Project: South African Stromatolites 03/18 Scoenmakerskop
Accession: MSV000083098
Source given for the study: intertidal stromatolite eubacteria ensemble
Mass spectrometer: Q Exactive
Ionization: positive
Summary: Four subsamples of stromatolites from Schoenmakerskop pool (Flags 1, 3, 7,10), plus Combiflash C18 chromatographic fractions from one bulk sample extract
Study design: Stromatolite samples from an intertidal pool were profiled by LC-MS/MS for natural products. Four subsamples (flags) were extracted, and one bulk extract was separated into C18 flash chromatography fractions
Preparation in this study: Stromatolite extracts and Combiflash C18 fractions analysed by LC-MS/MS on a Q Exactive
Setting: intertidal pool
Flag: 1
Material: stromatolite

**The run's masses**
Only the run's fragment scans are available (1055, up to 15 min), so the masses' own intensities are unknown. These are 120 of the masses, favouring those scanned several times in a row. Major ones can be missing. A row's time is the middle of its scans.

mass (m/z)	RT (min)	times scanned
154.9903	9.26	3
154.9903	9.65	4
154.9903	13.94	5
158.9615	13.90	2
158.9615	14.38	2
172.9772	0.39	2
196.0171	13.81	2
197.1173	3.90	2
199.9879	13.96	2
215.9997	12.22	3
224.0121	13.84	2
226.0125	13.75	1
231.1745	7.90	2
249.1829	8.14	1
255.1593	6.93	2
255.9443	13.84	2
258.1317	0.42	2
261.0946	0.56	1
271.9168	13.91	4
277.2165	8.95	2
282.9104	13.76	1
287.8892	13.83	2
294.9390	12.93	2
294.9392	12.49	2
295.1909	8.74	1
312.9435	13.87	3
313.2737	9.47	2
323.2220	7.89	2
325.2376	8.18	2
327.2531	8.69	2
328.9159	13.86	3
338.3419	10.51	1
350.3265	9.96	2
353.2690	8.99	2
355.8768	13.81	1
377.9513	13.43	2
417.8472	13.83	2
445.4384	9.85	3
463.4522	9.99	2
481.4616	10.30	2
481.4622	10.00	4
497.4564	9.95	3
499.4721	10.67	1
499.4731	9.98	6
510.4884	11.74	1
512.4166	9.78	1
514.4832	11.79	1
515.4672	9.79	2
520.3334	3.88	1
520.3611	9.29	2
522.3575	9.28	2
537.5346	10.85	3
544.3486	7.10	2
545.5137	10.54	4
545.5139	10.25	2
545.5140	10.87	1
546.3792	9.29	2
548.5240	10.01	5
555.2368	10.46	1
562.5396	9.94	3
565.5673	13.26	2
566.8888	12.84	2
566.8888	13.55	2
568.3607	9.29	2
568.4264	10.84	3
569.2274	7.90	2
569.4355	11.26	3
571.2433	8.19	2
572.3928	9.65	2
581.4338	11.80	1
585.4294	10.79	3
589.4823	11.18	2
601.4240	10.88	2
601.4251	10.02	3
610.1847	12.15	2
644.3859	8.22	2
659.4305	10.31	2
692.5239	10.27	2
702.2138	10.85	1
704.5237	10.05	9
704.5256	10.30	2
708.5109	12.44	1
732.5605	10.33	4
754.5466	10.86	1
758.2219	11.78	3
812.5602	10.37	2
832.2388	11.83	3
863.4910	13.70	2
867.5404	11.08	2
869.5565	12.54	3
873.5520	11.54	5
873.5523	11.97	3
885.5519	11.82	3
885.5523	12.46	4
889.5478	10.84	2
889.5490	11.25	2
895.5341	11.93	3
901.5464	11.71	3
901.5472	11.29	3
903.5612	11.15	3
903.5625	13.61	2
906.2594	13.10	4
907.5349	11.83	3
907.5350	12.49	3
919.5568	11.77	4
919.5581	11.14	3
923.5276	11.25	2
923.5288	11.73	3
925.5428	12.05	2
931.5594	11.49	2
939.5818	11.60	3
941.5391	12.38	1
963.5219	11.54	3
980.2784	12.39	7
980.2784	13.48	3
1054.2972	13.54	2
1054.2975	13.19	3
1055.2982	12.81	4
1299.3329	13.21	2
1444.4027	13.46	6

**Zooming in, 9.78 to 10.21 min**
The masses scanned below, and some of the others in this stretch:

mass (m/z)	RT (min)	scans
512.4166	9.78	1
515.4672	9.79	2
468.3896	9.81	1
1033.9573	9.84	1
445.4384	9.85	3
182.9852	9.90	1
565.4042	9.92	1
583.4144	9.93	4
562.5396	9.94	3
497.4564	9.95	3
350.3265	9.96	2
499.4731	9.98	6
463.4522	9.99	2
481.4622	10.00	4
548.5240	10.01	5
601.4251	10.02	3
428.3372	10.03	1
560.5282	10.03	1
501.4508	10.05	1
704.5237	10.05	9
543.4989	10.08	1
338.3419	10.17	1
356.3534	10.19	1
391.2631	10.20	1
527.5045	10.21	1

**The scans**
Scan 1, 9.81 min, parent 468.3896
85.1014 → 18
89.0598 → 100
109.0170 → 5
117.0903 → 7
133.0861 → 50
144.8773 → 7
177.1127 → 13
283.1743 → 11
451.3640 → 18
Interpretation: Likely formula C24H50O7 ([M+NH4]+, ion C24H54NO7+). Class: Organooxygen compounds.
Ranked candidates for C24H50O7 [M+NH4]+:
- Hexaethylene glycol monododecyl ether, CCCCCCCCCCCCOCCOCCOCCOCCOCCOCCO, p=0.38
- CCCCCCCCCCC(C)OCCOCCOCCOCCOCCOCCO (in silico), p=0.05
- something else, p=0.57
Peaks:
- 85.1014 C6H13+
- 117.0903 C6H13O2+
- 451.3640 C24H51O7+ (NH3 lost)

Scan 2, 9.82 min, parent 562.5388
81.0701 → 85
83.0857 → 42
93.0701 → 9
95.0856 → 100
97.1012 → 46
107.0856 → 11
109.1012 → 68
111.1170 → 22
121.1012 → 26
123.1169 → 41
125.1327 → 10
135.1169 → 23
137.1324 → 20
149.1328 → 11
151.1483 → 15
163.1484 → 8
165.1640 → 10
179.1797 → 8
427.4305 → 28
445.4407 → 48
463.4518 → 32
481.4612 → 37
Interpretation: Fragments with one fitting formula: 165.1640 C12H21+, 163.1484 C12H19+, 151.1483 C11H19+, 149.1328 C11H17+, 137.1324 C10H17+, 135.1169 C10H15+, 125.1327 C9H17+, 123.1169 C9H15+, 121.1012 C9H13+, 111.1170 C8H15+, 109.1012 C8H13+, 107.0856 C8H11+, 97.1012 C7H13+, 95.0856 C7H11+, 93.0701 C7H9+, 83.0857 C6H11+, 81.0701 C6H9+. Formula: undetermined. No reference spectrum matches.

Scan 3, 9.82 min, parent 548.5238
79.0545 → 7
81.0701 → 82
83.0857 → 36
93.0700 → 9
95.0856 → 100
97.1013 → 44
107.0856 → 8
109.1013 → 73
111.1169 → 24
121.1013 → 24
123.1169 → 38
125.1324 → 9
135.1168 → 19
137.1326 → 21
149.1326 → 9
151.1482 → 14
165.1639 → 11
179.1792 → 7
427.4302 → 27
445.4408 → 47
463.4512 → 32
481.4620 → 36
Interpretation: Ion formula probably C32H70NO5+.
Peaks:
- 79.0545 C6H7+
- 81.0701 C6H9+
- 83.0857 C6H11+
- 93.0700 C7H9+
- 95.0856 C7H11+
- 97.1013 C7H13+
- 107.0856 C8H11+
- 109.1013 C8H13+
- 111.1169 C8H15+
- 121.1013 C9H13+
- 123.1169 C9H15+
- 125.1324 C9H17+
- 135.1168 C10H15+
- 137.1326 C10H17+
- 149.1326 C11H17+
- 151.1482 C11H19+
- 165.1639 C12H21+
- 179.1792 C13H23+
- 445.4408 C31H57O+
- 463.4512 C31H59O2+
- 481.4620 C31H61O3+

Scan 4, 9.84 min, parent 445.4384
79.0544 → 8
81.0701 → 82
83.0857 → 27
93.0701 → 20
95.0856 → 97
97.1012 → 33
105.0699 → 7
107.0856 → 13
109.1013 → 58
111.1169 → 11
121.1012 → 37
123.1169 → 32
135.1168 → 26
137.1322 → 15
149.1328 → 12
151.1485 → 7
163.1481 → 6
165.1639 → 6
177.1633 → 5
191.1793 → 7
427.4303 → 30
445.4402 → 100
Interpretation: Fragments with one fitting formula: 165.1639 C12H21+, 163.1481 C12H19+, 151.1485 C11H19+, 149.1328 C11H17+, 137.1322 C10H17+, 135.1168 C10H15+, 123.1169 C9H15+, 121.1012 C9H13+, 111.1169 C8H15+, 109.1013 C8H13+, 107.0856 C8H11+, 105.0699 C8H9+, 97.1012 C7H13+, 95.0856 C7H11+, 93.0701 C7H9+, 83.0857 C6H11+, 81.0701 C6H9+, 79.0544 C6H7+. Tentative formulas, best first: C29H58NaO+, score 0.26. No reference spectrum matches.

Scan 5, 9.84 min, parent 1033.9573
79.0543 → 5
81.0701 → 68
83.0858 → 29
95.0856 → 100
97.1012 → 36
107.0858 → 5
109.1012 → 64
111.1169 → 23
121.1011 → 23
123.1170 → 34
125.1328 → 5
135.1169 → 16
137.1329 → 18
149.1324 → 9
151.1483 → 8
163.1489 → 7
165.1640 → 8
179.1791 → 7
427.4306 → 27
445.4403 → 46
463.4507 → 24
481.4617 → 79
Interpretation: Ion formula probably C62H129O10+.
Peaks:
- 79.0543 C6H7+
- 81.0701 C6H9+
- 83.0858 C6H11+
- 95.0856 C7H11+
- 97.1012 C7H13+
- 107.0858 C8H11+
- 109.1012 C8H13+
- 111.1169 C8H15+
- 121.1011 C9H13+
- 123.1170 C9H15+
- 125.1328 C9H17+
- 135.1169 C10H15+
- 137.1329 C10H17+
- 149.1324 C11H17+
- 151.1483 C11H19+
- 163.1489 C12H19+
- 165.1640 C12H21+
- 179.1791 C13H23+
- 427.4306 C31H55+
- 445.4403 C31H57O+
- 463.4507 C31H59O2+
- 481.4617 C31H61O3+

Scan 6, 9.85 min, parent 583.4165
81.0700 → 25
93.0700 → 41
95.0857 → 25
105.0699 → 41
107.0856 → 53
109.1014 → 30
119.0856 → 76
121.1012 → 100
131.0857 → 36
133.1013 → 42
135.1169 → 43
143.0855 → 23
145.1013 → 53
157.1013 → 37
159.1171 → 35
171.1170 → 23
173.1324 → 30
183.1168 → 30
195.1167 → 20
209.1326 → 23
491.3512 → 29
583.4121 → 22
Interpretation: Ion formula probably C40H55O3+. This ion alone may not settle the call.
Peaks:
- 81.0700 C6H9+
- 93.0700 C7H9+
- 95.0857 C7H11+
- 105.0699 C8H9+
- 107.0856 C8H11+
- 109.1014 C8H13+
- 119.0856 C9H11+
- 121.1012 C9H13+
- 131.0857 C10H11+
- 133.1013 C10H13+
- 135.1169 C10H15+
- 143.0855 C11H11+
- 145.1013 C11H13+
- 157.1013 C12H13+
- 159.1171 C12H15+
- 171.1170 C13H15+
- 173.1324 C13H17+
- 183.1168 C14H15+
- 195.1167 C15H15+
- 209.1326 C16H17+
- 491.3512 C33H47O3+ (C7H8 lost)
- 583.4121 C40H55O3+ precursor

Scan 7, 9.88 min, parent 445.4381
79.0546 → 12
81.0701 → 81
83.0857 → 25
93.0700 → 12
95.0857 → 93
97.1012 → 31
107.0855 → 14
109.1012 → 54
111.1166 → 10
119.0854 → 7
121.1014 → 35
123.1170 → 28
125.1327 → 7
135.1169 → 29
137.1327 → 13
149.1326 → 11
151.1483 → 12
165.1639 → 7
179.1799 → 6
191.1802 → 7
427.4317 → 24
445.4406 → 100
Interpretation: Fragments with one fitting formula: 165.1639 C12H21+, 151.1483 C11H19+, 149.1326 C11H17+, 137.1327 C10H17+, 135.1169 C10H15+, 125.1327 C9H17+, 123.1170 C9H15+, 121.1014 C9H13+, 119.0854 C9H11+, 111.1166 C8H15+, 109.1012 C8H13+, 107.0855 C8H11+, 97.1012 C7H13+, 95.0857 C7H11+, 93.0700 C7H9+, 83.0857 C6H11+, 81.0701 C6H9+, 79.0546 C6H7+. Tentative formulas, best first: C29H58NaO+, score 0.10. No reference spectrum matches.

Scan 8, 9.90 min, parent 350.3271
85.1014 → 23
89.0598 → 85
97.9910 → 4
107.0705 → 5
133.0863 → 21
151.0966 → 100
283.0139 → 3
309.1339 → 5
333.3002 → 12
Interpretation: [M+NH4]+ of C19H40O4; a weak lead is 2-[2-(2-tridecoxyethoxy)ethoxy]ethanol, CCCCCCCCCCCCCOCCOCCOCCO or something close to it. Class: Organooxygen compounds.
Ranked candidates for C19H40O4 [M+NH4]+:
- 2-[2-(2-tridecoxyethoxy)ethoxy]ethanol, CCCCCCCCCCCCCOCCOCCOCCO, p=0.31
- 2-[2-(2-tridecan-2-yloxyethoxy)ethoxy]ethanol, CCCCCCCCCCCC(C)OCCOCCOCCO, p=0.09
- something else, p=0.60
Peaks:
- 85.1014 C6H13+
- 107.0705 C4H11O3+
- 151.0966 C6H15O4+
- 333.3002 C19H41O4+ (NH3 lost)

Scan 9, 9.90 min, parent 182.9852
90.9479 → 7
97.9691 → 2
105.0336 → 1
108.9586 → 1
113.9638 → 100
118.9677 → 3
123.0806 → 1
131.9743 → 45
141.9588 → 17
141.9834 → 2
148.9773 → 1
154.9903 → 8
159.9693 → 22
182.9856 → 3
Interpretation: Likely inorganic or metal-containing ion.

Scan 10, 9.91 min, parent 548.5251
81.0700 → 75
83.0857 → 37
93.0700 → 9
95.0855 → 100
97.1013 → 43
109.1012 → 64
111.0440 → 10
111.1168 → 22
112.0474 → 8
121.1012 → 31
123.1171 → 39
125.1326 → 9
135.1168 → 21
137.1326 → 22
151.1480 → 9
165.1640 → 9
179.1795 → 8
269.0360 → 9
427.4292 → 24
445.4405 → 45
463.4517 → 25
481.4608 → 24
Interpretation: Ion formula probably C32H70NO5+.
Peaks:
- 81.0700 C6H9+
- 83.0857 C6H11+
- 93.0700 C7H9+
- 95.0855 C7H11+
- 97.1013 C7H13+
- 109.1012 C8H13+
- 111.0440 C6H7O2+
- 111.1168 C8H15+
- 121.1012 C9H13+
- 123.1171 C9H15+
- 125.1326 C9H17+
- 135.1168 C10H15+
- 137.1326 C10H17+
- 151.1480 C11H19+
- 165.1640 C12H21+
- 179.1795 C13H23+
- 445.4405 C31H57O+
- 463.4517 C31H59O2+
- 481.4608 C31H61O3+

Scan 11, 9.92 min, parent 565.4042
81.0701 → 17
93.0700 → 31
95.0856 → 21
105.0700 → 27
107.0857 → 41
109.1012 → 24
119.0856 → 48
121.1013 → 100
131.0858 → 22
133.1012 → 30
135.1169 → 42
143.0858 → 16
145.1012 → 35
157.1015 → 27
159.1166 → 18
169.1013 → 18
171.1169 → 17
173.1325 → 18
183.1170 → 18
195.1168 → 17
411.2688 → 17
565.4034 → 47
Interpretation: Likely Canthaxanthin (Euglenanone), CC(C=CC=C(C)C=CC1=C(C)C(=O)CCC1(C)C)=CC=CC=C(C)C=CC=C(C)C=CC1=C(C)C(=O)CCC1(C)C or a close isomer (C40H52O2, [M+H]+). A better scan would help confirm this.
Ranked candidates for C40H52O2 [M+H]+:
- Canthaxanthin (Euglenanone), CC(C=CC=C(C)C=CC1=C(C)C(=O)CCC1(C)C)=CC=CC=C(C)C=CC=C(C)C=CC1=C(C)C(=O)CCC1(C)C, p=0.40
- CC(C=CC=C(C)C=CC1=CC(=O)C(C)CC1(C)C)=CC=CC=C(C)C=CC=C(C)C=CC1=C(C)C(=O)CCC1(C)C, p=0.08
- something else, p=0.52
Peaks:
- 81.0701 C6H9+
- 93.0700 C7H9+
- 95.0856 C7H11+
- 105.0700 C8H9+
- 107.0857 C8H11+
- 109.1012 C8H13+
- 119.0856 C9H11+
- 121.1013 C9H13+
- 131.0858 C10H11+
- 133.1012 C10H13+
- 135.1169 C10H15+
- 143.0858 C11H11+
- 145.1012 C11H13+
- 157.1015 C12H13+
- 159.1166 C12H15+
- 169.1013 C13H13+
- 171.1169 C13H15+
- 173.1325 C13H17+
- 183.1170 C14H15+
- 195.1168 C15H15+
- 411.2688 C30H35O+
- 565.4034 C40H53O2+ precursor

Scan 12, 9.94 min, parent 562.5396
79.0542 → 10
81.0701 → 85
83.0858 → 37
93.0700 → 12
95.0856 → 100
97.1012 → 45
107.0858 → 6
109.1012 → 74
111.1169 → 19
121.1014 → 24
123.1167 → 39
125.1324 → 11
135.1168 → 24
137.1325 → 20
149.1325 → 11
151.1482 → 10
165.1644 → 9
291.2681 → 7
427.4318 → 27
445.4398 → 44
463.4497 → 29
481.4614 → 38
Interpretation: Fragments with one fitting formula: 165.1644 C12H21+, 151.1482 C11H19+, 149.1325 C11H17+, 137.1325 C10H17+, 135.1168 C10H15+, 125.1324 C9H17+, 123.1167 C9H15+, 121.1014 C9H13+, 111.1169 C8H15+, 109.1012 C8H13+, 107.0858 C8H11+, 97.1012 C7H13+, 95.0856 C7H11+, 93.0700 C7H9+, 83.0858 C6H11+, 81.0701 C6H9+, 79.0542 C6H7+. Formula: undetermined. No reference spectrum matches.

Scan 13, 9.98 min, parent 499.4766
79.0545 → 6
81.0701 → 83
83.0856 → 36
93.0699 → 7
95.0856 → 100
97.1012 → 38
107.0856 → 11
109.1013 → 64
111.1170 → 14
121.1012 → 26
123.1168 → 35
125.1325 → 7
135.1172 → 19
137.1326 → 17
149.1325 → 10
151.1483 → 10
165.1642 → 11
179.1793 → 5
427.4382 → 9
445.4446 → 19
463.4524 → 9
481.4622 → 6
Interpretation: Mass differences fit 3 H2O to 445.4446. Fragments with one fitting formula: 165.1642 C12H21+, 151.1483 C11H19+, 149.1325 C11H17+, 137.1326 C10H17+, 135.1172 C10H15+, 125.1325 C9H17+, 123.1168 C9H15+, 121.1012 C9H13+, 111.1170 C8H15+, 109.1013 C8H13+, 107.0856 C8H11+, 97.1012 C7H13+, 95.0856 C7H11+, 93.0699 C7H9+, 83.0856 C6H11+, 81.0701 C6H9+, 79.0545 C6H7+. Formula: undetermined. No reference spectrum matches.

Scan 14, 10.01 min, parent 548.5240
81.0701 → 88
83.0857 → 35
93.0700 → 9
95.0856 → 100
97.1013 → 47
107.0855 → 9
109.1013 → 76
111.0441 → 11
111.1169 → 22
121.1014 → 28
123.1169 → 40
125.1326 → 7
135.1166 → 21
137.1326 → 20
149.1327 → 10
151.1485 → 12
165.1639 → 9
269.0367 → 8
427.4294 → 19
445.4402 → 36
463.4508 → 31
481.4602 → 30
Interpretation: Ion formula probably C32H70NO5+.
Peaks:
- 81.0701 C6H9+
- 83.0857 C6H11+
- 93.0700 C7H9+
- 95.0856 C7H11+
- 97.1013 C7H13+
- 107.0855 C8H11+
- 109.1013 C8H13+
- 111.0441 C6H7O2+
- 111.1169 C8H15+
- 121.1014 C9H13+
- 123.1169 C9H15+
- 125.1326 C9H17+
- 135.1166 C10H15+
- 137.1326 C10H17+
- 149.1327 C11H17+
- 151.1485 C11H19+
- 165.1639 C12H21+
- 445.4402 C31H57O+
- 463.4508 C31H59O2+

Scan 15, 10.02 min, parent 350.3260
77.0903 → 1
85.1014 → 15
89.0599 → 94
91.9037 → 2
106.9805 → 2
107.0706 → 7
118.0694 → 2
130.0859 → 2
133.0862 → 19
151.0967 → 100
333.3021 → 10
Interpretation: [M+NH4]+ of C19H40O4; a weak lead is 2-[2-(2-tridecoxyethoxy)ethoxy]ethanol, CCCCCCCCCCCCCOCCOCCOCCO or something close to it. Class: Organooxygen compounds.
Ranked candidates for C19H40O4 [M+NH4]+:
- 2-[2-(2-tridecoxyethoxy)ethoxy]ethanol, CCCCCCCCCCCCCOCCOCCOCCO, p=0.45
- 2-[2-[2-(11-methyldodecoxy)ethoxy]ethoxy]ethanol, CC(C)CCCCCCCCCCOCCOCCOCCO, p=0.07
- something else, p=0.48
Peaks:
- 85.1014 C6H13+
- 107.0706 C4H11O3+
- 151.0967 C6H15O4+

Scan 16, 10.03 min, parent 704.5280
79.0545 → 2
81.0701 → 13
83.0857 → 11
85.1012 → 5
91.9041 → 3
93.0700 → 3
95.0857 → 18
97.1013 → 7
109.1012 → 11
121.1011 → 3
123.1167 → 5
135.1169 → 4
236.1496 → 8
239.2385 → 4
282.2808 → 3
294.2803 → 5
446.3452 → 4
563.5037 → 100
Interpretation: Fragments with one fitting formula: 123.1167 C9H15+, 109.1012 C8H13+, 97.1013 C7H13+, 95.0857 C7H11+, 83.0857 C6H11+, 81.0701 C6H9+. Formula: undetermined. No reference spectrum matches.

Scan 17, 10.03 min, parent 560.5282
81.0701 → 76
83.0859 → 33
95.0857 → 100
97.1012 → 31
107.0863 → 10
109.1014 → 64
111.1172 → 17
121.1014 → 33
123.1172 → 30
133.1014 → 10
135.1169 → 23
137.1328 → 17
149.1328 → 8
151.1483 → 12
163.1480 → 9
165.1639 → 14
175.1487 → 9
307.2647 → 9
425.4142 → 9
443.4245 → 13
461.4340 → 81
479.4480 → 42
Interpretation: Fragments with one fitting formula: 165.1639 C12H21+, 163.1480 C12H19+, 151.1483 C11H19+, 149.1328 C11H17+, 137.1328 C10H17+, 135.1169 C10H15+, 133.1014 C10H13+, 123.1172 C9H15+, 121.1014 C9H13+, 111.1172 C8H15+, 109.1014 C8H13+, 97.1012 C7H13+, 95.0857 C7H11+, 83.0859 C6H11+, 81.0701 C6H9+. Formula: undetermined. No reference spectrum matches.

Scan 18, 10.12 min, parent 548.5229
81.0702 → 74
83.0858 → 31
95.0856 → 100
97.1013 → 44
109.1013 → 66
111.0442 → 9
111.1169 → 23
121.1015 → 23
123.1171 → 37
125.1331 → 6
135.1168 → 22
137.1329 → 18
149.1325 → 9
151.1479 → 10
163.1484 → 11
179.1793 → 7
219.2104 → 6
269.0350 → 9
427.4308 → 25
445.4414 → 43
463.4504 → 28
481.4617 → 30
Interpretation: Ion formula probably C32H70NO5+.
Peaks:
- 81.0702 C6H9+
- 83.0858 C6H11+
- 95.0856 C7H11+
- 97.1013 C7H13+
- 109.1013 C8H13+
- 111.0442 C6H7O2+
- 111.1169 C8H15+
- 121.1015 C9H13+
- 123.1171 C9H15+
- 125.1331 C9H17+
- 135.1168 C10H15+
- 137.1329 C10H17+
- 149.1325 C11H17+
- 151.1479 C11H19+
- 163.1484 C12H19+
- 179.1793 C13H23+
- 219.2104 C16H27+
- 445.4414 C31H57O+
- 463.4504 C31H59O2+
- 481.4617 C31H61O3+

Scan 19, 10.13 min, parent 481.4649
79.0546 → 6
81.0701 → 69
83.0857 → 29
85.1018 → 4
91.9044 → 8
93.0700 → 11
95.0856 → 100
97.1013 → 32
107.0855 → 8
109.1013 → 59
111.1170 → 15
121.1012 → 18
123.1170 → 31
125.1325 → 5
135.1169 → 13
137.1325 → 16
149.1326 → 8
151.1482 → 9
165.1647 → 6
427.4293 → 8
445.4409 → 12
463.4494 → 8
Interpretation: Fragments with one fitting formula: 151.1482 C11H19+, 149.1326 C11H17+, 137.1325 C10H17+, 135.1169 C10H15+, 123.1170 C9H15+, 121.1012 C9H13+, 111.1170 C8H15+, 109.1013 C8H13+, 107.0855 C8H11+, 97.1013 C7H13+, 95.0856 C7H11+, 93.0700 C7H9+, 83.0857 C6H11+, 81.0701 C6H9+, 79.0546 C6H7+. Formula: undetermined. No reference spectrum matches.

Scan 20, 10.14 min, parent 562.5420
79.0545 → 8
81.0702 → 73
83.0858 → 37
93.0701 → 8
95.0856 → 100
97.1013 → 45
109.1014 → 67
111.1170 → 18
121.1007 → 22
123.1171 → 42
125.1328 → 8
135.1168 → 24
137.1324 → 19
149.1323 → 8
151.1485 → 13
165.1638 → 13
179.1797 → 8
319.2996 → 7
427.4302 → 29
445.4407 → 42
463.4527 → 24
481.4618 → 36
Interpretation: Fragments with one fitting formula: 165.1638 C12H21+, 151.1485 C11H19+, 149.1323 C11H17+, 137.1324 C10H17+, 135.1168 C10H15+, 125.1328 C9H17+, 123.1171 C9H15+, 111.1170 C8H15+, 109.1014 C8H13+, 97.1013 C7H13+, 95.0856 C7H11+, 93.0701 C7H9+, 83.0858 C6H11+, 81.0702 C6H9+, 79.0545 C6H7+. Formula: undetermined. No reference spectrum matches.

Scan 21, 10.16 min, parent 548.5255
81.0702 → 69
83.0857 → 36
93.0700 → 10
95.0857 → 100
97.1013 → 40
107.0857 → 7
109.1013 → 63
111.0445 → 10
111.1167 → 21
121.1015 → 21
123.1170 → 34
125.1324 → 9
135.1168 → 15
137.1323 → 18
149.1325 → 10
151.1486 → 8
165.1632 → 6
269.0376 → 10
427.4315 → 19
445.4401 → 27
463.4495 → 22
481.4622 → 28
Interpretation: Ion formula probably C32H70NO5+.
Peaks:
- 81.0702 C6H9+
- 83.0857 C6H11+
- 93.0700 C7H9+
- 95.0857 C7H11+
- 97.1013 C7H13+
- 107.0857 C8H11+
- 109.1013 C8H13+
- 111.0445 C6H7O2+
- 111.1167 C8H15+
- 121.1015 C9H13+
- 123.1170 C9H15+
- 125.1324 C9H17+
- 135.1168 C10H15+
- 137.1323 C10H17+
- 149.1325 C11H17+
- 151.1486 C11H19+
- 165.1632 C12H21+
- 445.4401 C31H57O+
- 481.4622 C31H61O3+

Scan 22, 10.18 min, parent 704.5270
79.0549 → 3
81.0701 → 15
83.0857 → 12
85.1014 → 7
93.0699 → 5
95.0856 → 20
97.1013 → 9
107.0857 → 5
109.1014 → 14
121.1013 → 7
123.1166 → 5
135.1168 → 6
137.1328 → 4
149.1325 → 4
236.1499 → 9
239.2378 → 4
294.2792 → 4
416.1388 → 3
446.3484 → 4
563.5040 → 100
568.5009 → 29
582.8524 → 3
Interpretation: Fragments with one fitting formula: 135.1168 C10H15+, 123.1166 C9H15+, 121.1013 C9H13+, 109.1014 C8H13+, 97.1013 C7H13+, 95.0856 C7H11+, 93.0699 C7H9+, 85.1014 C6H13+, 83.0857 C6H11+, 81.0701 C6H9+. Tentative formulas, best first: C45H70NO5+, score 0.08. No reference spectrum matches.

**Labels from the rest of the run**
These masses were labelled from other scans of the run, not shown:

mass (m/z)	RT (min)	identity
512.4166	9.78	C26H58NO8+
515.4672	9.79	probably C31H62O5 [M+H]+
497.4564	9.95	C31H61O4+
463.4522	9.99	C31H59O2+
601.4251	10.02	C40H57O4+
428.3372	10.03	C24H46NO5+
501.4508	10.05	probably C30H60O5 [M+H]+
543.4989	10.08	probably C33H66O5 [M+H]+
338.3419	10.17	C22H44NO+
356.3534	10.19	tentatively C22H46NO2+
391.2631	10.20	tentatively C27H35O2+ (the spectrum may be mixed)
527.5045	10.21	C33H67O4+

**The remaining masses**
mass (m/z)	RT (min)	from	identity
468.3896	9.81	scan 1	probably C24H50O7 [M+NH4]+
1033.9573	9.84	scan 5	tentatively C62H129O10+
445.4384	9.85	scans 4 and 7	no label
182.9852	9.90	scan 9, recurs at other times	probably an inorganic or metal-containing ion (perhaps background, or a peak's tail)
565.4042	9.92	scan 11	likely Canthaxanthin (Euglenanone) or an isomer, C40H52O2 [M+H]+
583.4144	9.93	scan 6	tentatively C40H55O3+
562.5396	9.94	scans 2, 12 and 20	no label
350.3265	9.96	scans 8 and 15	tentatively 2-[2-(2-tridecoxyethoxy)ethoxy]ethanol or an isomer, C19H40O4 [M+NH4]+, usually a lab contaminant
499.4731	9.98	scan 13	no label
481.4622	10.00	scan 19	no label
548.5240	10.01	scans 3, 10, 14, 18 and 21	tentatively C32H70NO5+
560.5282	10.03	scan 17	no label
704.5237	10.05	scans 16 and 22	no label